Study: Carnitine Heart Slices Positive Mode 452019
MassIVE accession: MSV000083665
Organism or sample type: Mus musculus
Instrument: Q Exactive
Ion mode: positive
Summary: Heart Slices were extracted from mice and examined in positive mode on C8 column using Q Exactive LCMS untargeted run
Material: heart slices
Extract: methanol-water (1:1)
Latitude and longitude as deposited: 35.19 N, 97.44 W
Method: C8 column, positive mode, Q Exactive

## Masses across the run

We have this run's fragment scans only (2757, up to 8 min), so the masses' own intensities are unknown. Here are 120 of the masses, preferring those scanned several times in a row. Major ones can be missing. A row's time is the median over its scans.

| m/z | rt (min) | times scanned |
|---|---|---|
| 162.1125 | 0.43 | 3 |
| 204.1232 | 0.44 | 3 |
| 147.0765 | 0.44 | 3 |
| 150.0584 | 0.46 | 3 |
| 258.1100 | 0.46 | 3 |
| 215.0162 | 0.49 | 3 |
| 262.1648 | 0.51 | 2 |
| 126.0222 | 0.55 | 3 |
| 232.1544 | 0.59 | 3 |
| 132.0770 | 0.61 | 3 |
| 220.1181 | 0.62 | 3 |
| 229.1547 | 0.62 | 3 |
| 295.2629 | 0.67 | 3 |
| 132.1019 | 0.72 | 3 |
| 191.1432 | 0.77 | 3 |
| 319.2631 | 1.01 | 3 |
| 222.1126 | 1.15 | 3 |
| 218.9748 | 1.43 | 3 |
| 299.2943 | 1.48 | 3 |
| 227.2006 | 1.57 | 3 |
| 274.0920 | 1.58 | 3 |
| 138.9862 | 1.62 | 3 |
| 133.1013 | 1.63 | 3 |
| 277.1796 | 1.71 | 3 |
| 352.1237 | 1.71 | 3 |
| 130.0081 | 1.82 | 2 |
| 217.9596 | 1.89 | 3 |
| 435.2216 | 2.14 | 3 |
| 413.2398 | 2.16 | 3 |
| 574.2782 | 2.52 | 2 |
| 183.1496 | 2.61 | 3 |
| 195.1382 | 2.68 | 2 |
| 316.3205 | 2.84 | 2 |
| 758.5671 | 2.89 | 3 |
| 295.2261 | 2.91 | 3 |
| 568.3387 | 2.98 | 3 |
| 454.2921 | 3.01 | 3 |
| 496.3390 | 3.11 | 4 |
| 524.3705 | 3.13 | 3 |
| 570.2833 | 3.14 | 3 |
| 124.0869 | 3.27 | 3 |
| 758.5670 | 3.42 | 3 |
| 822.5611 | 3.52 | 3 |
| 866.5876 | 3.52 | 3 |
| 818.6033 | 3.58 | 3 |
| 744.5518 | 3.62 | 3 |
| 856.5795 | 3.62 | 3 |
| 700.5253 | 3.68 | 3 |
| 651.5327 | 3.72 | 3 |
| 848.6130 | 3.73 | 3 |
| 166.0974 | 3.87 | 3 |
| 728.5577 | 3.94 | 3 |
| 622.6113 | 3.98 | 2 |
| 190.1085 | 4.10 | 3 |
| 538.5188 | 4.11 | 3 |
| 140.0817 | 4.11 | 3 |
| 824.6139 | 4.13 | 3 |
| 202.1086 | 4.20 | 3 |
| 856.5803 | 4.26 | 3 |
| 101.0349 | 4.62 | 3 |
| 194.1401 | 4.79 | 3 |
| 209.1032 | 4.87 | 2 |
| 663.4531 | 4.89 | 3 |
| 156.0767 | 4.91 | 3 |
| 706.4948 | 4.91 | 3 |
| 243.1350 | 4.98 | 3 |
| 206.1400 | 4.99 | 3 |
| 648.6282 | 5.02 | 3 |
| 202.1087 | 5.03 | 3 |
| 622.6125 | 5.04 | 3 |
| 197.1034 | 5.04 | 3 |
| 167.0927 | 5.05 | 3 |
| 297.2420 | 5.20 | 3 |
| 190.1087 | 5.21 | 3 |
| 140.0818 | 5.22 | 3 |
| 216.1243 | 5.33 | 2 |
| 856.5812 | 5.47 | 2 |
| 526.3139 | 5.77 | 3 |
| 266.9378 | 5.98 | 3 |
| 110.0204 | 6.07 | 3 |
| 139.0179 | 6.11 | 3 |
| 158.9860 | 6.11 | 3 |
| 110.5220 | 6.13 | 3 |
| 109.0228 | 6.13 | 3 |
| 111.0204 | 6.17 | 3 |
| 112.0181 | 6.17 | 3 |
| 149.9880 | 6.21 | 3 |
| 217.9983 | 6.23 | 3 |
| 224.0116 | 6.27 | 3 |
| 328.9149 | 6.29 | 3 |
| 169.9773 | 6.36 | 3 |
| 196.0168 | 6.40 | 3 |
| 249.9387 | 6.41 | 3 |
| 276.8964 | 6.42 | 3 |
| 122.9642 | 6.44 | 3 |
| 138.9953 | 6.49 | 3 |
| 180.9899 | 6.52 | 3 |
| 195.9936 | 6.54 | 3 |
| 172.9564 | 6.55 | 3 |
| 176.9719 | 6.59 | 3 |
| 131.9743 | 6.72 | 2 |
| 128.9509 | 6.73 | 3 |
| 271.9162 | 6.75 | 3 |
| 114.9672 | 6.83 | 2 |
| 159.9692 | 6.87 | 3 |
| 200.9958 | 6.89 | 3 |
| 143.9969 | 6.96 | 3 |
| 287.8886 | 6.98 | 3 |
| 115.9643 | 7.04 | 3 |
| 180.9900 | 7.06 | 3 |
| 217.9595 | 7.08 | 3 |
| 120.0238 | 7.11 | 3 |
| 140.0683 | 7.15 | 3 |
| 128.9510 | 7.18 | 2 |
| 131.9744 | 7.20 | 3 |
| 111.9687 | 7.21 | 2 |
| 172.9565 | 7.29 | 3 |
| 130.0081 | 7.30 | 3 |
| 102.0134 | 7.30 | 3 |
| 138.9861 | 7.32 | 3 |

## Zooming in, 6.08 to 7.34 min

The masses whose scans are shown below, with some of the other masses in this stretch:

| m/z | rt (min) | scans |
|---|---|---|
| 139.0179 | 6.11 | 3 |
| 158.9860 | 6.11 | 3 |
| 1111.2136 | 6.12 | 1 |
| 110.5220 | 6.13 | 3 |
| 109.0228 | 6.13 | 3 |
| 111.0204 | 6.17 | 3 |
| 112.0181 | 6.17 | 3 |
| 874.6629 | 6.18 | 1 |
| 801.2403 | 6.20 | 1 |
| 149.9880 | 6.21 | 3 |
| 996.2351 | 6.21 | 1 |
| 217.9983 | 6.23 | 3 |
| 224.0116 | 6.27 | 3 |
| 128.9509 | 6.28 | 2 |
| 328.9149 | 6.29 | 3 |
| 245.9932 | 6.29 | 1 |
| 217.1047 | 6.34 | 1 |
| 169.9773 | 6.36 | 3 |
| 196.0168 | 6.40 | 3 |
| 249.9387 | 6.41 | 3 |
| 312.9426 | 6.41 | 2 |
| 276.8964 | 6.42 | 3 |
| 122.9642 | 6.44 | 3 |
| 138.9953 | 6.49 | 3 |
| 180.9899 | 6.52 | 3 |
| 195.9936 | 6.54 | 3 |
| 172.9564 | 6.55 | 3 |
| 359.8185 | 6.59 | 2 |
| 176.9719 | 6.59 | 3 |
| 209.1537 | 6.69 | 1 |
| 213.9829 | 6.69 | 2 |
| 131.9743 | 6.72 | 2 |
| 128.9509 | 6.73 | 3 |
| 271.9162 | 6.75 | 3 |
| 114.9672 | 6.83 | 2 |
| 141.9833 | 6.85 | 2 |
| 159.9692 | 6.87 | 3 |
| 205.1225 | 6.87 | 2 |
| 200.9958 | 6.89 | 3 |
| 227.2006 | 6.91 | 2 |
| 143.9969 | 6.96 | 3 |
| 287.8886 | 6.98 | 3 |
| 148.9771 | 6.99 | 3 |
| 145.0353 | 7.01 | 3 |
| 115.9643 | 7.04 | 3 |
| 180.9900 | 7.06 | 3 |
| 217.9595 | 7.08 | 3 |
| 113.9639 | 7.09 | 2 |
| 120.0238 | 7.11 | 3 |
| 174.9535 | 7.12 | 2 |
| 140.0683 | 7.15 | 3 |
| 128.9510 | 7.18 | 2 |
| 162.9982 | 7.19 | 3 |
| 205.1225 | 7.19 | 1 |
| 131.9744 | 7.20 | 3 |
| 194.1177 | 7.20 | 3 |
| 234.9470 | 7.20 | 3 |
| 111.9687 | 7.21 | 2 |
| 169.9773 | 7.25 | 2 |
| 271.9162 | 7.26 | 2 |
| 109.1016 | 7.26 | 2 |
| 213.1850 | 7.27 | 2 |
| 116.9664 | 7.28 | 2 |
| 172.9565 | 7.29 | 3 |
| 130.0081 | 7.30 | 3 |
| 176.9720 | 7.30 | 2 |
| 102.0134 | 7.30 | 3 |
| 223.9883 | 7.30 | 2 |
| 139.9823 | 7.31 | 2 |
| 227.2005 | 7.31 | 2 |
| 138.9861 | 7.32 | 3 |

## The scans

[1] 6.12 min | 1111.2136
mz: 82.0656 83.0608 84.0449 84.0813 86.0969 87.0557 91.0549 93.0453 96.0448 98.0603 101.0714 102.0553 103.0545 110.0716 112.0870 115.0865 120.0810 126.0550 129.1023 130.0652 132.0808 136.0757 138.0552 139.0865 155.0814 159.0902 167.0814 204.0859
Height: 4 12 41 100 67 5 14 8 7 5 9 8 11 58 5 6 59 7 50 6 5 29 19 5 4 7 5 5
Low-mass fragments fit 138.0552 C7H8NO2+, 130.0652 C9H8N+, 120.0810 C8H10N+, 115.0865 C5H11N2O+, 112.0870 C5H10N3+, 110.0716 C5H8N3+, 103.0545 C8H7+, 102.0553 C4H8NO2+, 101.0714 C4H9N2O+, 96.0448 C5H6NO+, 93.0453 C5H5N2+, 91.0549 C7H7+, 86.0969 C5H12N+, 84.0813 C5H10N+, 84.0449 C4H6NO+, 83.0608 C4H7N2+. No confident formula. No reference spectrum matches.

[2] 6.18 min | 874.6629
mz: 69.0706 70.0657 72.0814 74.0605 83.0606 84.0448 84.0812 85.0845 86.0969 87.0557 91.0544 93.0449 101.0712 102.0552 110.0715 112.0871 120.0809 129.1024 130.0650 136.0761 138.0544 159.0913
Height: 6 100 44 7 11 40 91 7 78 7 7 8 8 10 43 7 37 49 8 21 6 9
Low-mass fragments fit 136.0761 C8H10NO+, 130.0650 C9H8N+, 120.0809 C8H10N+, 112.0871 C5H10N3+, 110.0715 C5H8N3+, 102.0552 C4H8NO2+, 101.0712 C4H9N2O+, 93.0449 C5H5N2+, 91.0544 C7H7+, 87.0557 C3H7N2O+, 86.0969 C5H12N+, 84.0812 C5H10N+, 84.0448 C4H6NO+, 83.0606 C4H7N2+, 74.0605 C3H8NO+, 72.0814 C4H10N+, 70.0657 C4H8N+, 69.0706 C5H9+. No confident formula. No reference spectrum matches.

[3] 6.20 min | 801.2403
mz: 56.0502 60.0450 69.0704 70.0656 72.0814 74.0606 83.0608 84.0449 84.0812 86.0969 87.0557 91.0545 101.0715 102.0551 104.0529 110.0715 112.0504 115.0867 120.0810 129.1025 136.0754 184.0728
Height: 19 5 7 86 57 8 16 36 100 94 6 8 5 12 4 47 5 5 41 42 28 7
Low-mass fragments fit 129.1025 C6H13N2O+, 120.0810 C8H10N+, 110.0715 C5H8N3+, 102.0551 C4H8NO2+, 101.0715 C4H9N2O+, 91.0545 C7H7+, 87.0557 C3H7N2O+, 86.0969 C5H12N+, 84.0812 C5H10N+, 84.0449 C4H6NO+, 83.0608 C4H7N2+, 74.0606 C3H8NO+, 72.0814 C4H10N+, 70.0656 C4H8N+, 69.0704 C5H9+, 60.0450 C2H6NO+, 56.0502 C3H6N+. No confident formula. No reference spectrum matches.

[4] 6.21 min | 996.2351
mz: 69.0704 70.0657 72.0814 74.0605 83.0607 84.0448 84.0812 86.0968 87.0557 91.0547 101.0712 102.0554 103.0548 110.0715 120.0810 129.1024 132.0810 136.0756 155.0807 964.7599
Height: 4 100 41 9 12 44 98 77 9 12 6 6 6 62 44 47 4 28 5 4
Low-mass fragments fit 120.0810 C8H10N+, 110.0715 C5H8N3+, 103.0548 C8H7+, 102.0554 C4H8NO2+, 101.0712 C4H9N2O+, 91.0547 C7H7+, 87.0557 C3H7N2O+, 86.0968 C5H12N+, 84.0812 C5H10N+, 84.0448 C4H6NO+, 83.0607 C4H7N2+, 74.0605 C3H8NO+, 72.0814 C4H10N+, 70.0657 C4H8N+. No confident formula. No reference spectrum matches.

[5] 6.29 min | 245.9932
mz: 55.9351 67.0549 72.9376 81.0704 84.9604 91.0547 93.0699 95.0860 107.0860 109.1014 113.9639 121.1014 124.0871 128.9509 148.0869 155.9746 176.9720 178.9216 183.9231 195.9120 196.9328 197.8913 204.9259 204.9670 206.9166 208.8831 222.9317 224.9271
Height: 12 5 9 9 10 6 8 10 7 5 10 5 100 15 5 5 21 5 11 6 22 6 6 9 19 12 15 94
Reads as inorganic or metal-containing ion.

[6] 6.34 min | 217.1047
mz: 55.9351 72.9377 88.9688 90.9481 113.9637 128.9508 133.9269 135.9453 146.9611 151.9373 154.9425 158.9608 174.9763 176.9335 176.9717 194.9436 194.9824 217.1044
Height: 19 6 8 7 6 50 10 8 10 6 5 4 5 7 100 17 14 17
Reads as inorganic or metal-containing ion.

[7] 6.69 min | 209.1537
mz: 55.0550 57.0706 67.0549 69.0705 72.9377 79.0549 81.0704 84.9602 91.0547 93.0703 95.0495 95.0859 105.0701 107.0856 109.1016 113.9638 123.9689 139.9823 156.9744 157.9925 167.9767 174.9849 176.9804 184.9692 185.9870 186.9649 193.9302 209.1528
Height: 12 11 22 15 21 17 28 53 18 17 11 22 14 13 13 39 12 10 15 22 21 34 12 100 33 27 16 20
Tentative composition C13H21O2+. This scan alone may not settle the call. Much of the strong signal is not assigned to this ion.

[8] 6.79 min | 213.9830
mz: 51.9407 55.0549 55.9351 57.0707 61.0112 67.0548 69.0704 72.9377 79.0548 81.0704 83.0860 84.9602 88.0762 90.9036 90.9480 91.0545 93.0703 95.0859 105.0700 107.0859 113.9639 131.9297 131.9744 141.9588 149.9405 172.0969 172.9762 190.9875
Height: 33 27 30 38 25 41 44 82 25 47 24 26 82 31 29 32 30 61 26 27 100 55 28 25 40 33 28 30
Likely iron adduct ion: FeC6H9N3Cl+. This scan alone may not settle the call.

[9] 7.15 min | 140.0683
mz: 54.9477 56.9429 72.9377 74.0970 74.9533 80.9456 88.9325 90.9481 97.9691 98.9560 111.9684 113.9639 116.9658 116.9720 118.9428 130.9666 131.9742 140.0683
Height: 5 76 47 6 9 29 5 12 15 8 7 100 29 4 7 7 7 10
Reads as inorganic or metal-containing ion.

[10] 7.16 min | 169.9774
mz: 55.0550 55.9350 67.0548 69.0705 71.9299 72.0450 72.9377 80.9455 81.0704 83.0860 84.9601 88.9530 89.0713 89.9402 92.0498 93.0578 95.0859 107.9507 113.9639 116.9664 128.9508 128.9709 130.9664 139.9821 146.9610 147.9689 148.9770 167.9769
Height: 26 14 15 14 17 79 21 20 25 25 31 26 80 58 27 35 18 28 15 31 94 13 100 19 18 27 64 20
Reads as inorganic or metal-containing ion.

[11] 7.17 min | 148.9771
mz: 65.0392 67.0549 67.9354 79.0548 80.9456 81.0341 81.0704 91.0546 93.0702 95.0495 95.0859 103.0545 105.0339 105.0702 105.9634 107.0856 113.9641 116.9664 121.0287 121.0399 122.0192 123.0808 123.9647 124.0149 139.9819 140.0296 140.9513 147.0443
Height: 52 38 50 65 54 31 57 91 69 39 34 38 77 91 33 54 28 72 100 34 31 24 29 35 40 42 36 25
No confident formula. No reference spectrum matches.

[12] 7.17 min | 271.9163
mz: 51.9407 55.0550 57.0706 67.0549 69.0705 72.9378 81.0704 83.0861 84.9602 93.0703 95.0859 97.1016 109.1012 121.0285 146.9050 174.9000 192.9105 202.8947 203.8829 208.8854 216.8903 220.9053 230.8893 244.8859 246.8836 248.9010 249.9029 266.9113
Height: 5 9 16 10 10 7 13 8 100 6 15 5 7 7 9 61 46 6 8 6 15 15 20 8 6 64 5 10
Reads as inorganic or metal-containing ion.

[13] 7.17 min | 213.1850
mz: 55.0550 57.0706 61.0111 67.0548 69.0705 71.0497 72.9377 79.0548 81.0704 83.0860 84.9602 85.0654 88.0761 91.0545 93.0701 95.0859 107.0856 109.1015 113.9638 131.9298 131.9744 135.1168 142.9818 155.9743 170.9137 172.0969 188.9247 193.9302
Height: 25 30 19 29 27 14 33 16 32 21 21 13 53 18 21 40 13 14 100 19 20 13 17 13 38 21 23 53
Tentative composition C13H25O2+. Much of the strong signal is not assigned to this ion.

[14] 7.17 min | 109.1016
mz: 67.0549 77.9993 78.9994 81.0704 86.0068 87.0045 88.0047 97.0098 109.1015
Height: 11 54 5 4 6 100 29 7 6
The ion is C8H13+. Possibly formed in the source. Much of the strong signal is not assigned to this ion.

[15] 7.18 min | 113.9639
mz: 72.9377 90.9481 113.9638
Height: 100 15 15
Likely iron adduct ion: FeC2H4NO+.

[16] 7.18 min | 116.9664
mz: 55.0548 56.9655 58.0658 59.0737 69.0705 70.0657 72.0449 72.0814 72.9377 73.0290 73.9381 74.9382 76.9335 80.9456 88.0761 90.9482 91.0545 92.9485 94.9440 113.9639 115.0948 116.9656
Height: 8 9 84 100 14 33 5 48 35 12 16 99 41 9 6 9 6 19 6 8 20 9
No confident formula. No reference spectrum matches.

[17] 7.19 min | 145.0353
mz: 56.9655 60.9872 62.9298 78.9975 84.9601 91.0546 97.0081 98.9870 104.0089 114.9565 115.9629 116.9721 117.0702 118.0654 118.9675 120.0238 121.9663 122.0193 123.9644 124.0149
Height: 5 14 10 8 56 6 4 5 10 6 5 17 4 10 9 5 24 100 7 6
No confident formula. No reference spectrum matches.

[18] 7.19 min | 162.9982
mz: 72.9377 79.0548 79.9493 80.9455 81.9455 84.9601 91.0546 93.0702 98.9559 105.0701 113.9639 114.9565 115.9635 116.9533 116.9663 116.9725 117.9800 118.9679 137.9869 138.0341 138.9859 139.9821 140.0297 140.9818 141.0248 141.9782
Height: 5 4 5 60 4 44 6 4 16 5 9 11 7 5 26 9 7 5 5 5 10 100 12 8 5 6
Reads as inorganic or metal-containing ion.

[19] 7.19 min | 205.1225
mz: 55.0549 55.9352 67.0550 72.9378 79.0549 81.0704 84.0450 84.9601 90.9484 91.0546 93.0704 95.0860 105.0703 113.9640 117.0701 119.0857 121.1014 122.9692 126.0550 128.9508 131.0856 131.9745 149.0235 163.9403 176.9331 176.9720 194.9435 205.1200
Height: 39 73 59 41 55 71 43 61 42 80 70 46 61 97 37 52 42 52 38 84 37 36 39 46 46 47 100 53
Tentative composition C13H17O2+. The call may need more than this one scan.

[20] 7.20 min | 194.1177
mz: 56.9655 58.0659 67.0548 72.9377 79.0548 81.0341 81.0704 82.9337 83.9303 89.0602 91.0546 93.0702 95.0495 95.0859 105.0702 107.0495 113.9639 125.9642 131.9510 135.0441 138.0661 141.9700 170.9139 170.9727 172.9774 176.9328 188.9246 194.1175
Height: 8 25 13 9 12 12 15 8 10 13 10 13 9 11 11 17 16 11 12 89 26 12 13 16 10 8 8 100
Tentative composition C11H16NO2+.
Peaks:
58.0659 C3H8N+
67.0548 C5H7+
79.0548 C6H7+
81.0341 C5H5O+
81.0704 C6H9+
91.0546 C7H7+
93.0702 C7H9+
95.0495 C6H7O+ (C5H9NO lost)
95.0859 C7H11+ (C4H5NO2 lost)
105.0702 C8H9+ (C3H7NO2 lost)
107.0495 C7H7O+ (C4H9NO lost)
135.0441 C8H7O2+ (C3H9N lost)
194.1175 precursor

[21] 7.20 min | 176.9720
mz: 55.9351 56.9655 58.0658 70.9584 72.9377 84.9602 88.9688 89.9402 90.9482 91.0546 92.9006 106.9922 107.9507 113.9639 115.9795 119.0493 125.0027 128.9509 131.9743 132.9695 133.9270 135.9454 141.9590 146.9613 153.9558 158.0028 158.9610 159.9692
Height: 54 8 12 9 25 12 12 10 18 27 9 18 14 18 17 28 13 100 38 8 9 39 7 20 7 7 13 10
Reads as inorganic or metal-containing ion.

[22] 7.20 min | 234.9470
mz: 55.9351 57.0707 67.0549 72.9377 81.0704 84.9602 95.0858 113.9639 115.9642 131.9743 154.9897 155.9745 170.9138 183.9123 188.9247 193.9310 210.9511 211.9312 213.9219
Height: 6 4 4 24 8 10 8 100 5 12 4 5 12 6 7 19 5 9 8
Reads as inorganic or metal-containing ion.

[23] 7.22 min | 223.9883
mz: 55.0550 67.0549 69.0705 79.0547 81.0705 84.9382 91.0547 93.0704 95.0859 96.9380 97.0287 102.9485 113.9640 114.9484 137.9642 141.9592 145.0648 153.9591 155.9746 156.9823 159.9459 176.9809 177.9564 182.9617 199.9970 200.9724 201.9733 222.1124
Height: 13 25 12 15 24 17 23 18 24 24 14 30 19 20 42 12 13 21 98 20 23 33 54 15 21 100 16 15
Reads as inorganic or metal-containing ion. This scan alone may not settle the call.

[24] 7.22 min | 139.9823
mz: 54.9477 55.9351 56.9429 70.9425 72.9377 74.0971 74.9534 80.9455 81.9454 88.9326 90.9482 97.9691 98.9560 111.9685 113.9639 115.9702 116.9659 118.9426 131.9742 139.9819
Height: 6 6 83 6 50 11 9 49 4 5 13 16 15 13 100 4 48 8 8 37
Reads as inorganic or metal-containing ion.

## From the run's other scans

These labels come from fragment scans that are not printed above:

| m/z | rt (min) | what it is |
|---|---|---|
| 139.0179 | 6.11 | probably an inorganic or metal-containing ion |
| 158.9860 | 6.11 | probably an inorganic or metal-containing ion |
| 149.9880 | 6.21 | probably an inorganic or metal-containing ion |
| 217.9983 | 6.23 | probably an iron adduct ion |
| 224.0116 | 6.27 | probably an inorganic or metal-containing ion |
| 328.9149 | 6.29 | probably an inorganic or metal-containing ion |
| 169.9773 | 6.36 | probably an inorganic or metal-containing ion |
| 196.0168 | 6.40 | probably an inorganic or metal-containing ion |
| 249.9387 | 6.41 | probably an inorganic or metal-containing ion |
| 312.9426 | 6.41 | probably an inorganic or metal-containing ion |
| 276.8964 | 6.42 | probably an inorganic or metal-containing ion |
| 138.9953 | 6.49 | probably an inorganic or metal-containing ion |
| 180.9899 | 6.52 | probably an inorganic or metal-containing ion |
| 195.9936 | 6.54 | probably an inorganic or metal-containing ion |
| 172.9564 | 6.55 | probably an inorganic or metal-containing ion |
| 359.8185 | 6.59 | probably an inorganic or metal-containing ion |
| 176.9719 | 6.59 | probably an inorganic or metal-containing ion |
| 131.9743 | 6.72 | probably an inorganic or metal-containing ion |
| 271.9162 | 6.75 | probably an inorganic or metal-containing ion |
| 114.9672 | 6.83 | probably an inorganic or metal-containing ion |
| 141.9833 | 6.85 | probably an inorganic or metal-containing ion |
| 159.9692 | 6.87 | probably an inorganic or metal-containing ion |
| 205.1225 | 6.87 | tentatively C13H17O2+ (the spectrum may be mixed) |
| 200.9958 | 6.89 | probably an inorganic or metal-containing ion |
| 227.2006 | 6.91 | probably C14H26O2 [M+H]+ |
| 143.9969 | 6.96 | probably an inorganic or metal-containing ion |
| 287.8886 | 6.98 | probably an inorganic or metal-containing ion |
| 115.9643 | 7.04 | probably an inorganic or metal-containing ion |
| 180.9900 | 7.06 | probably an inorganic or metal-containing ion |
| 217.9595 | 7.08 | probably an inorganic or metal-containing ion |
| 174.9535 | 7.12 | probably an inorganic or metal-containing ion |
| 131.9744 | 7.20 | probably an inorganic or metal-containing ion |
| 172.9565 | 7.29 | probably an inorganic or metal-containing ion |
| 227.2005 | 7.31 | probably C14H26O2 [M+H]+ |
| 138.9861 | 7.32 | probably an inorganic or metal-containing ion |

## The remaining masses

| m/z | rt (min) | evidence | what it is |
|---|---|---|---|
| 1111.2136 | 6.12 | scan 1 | unknown |
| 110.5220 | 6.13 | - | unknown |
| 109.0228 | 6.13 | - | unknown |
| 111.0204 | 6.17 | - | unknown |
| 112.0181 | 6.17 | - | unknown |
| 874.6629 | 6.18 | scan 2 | unknown |
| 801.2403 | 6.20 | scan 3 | unknown |
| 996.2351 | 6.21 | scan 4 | unknown |
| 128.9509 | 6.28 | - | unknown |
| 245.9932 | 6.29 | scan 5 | probably an inorganic or metal-containing ion |
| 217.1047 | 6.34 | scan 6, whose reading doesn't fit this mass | unknown |
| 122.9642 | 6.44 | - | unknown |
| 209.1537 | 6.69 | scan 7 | tentatively C13H21O2+ (the spectrum may be mixed) |
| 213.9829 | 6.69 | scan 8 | probably an iron adduct ion |
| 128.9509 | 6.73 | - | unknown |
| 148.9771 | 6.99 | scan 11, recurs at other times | unknown (perhaps background, or a peak's tail) |
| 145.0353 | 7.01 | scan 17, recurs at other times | unknown (perhaps background, or a peak's tail) |
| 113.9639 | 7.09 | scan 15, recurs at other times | probably an iron adduct ion (perhaps background, or a peak's tail) |
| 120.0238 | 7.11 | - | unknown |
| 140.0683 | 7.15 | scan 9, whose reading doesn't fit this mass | unknown |
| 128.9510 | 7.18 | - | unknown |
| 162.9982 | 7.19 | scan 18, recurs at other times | probably an inorganic or metal-containing ion (perhaps background, or a peak's tail) |
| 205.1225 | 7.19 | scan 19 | tentatively C13H17O2+ |
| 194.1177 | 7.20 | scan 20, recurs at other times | tentatively C11H16NO2+ (perhaps background, or a peak's tail) |
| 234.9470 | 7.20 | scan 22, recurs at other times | probably an inorganic or metal-containing ion (perhaps background, or a peak's tail) |
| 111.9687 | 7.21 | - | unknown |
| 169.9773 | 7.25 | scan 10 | probably an inorganic or metal-containing ion |
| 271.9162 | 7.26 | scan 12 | probably an inorganic or metal-containing ion |
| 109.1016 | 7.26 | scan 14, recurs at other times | probably C8H13+ (the spectrum may be mixed) (perhaps background, or a peak's tail) |
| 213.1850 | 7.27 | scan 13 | tentatively C13H25O2+ (the spectrum may be mixed) |
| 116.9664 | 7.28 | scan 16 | unknown |
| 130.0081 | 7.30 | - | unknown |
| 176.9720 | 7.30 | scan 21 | probably an inorganic or metal-containing ion |
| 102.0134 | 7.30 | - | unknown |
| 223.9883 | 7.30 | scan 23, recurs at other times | probably an inorganic or metal-containing ion (perhaps background, or a peak's tail) |
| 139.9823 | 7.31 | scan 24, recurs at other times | probably an inorganic or metal-containing ion (perhaps background, or a peak's tail) |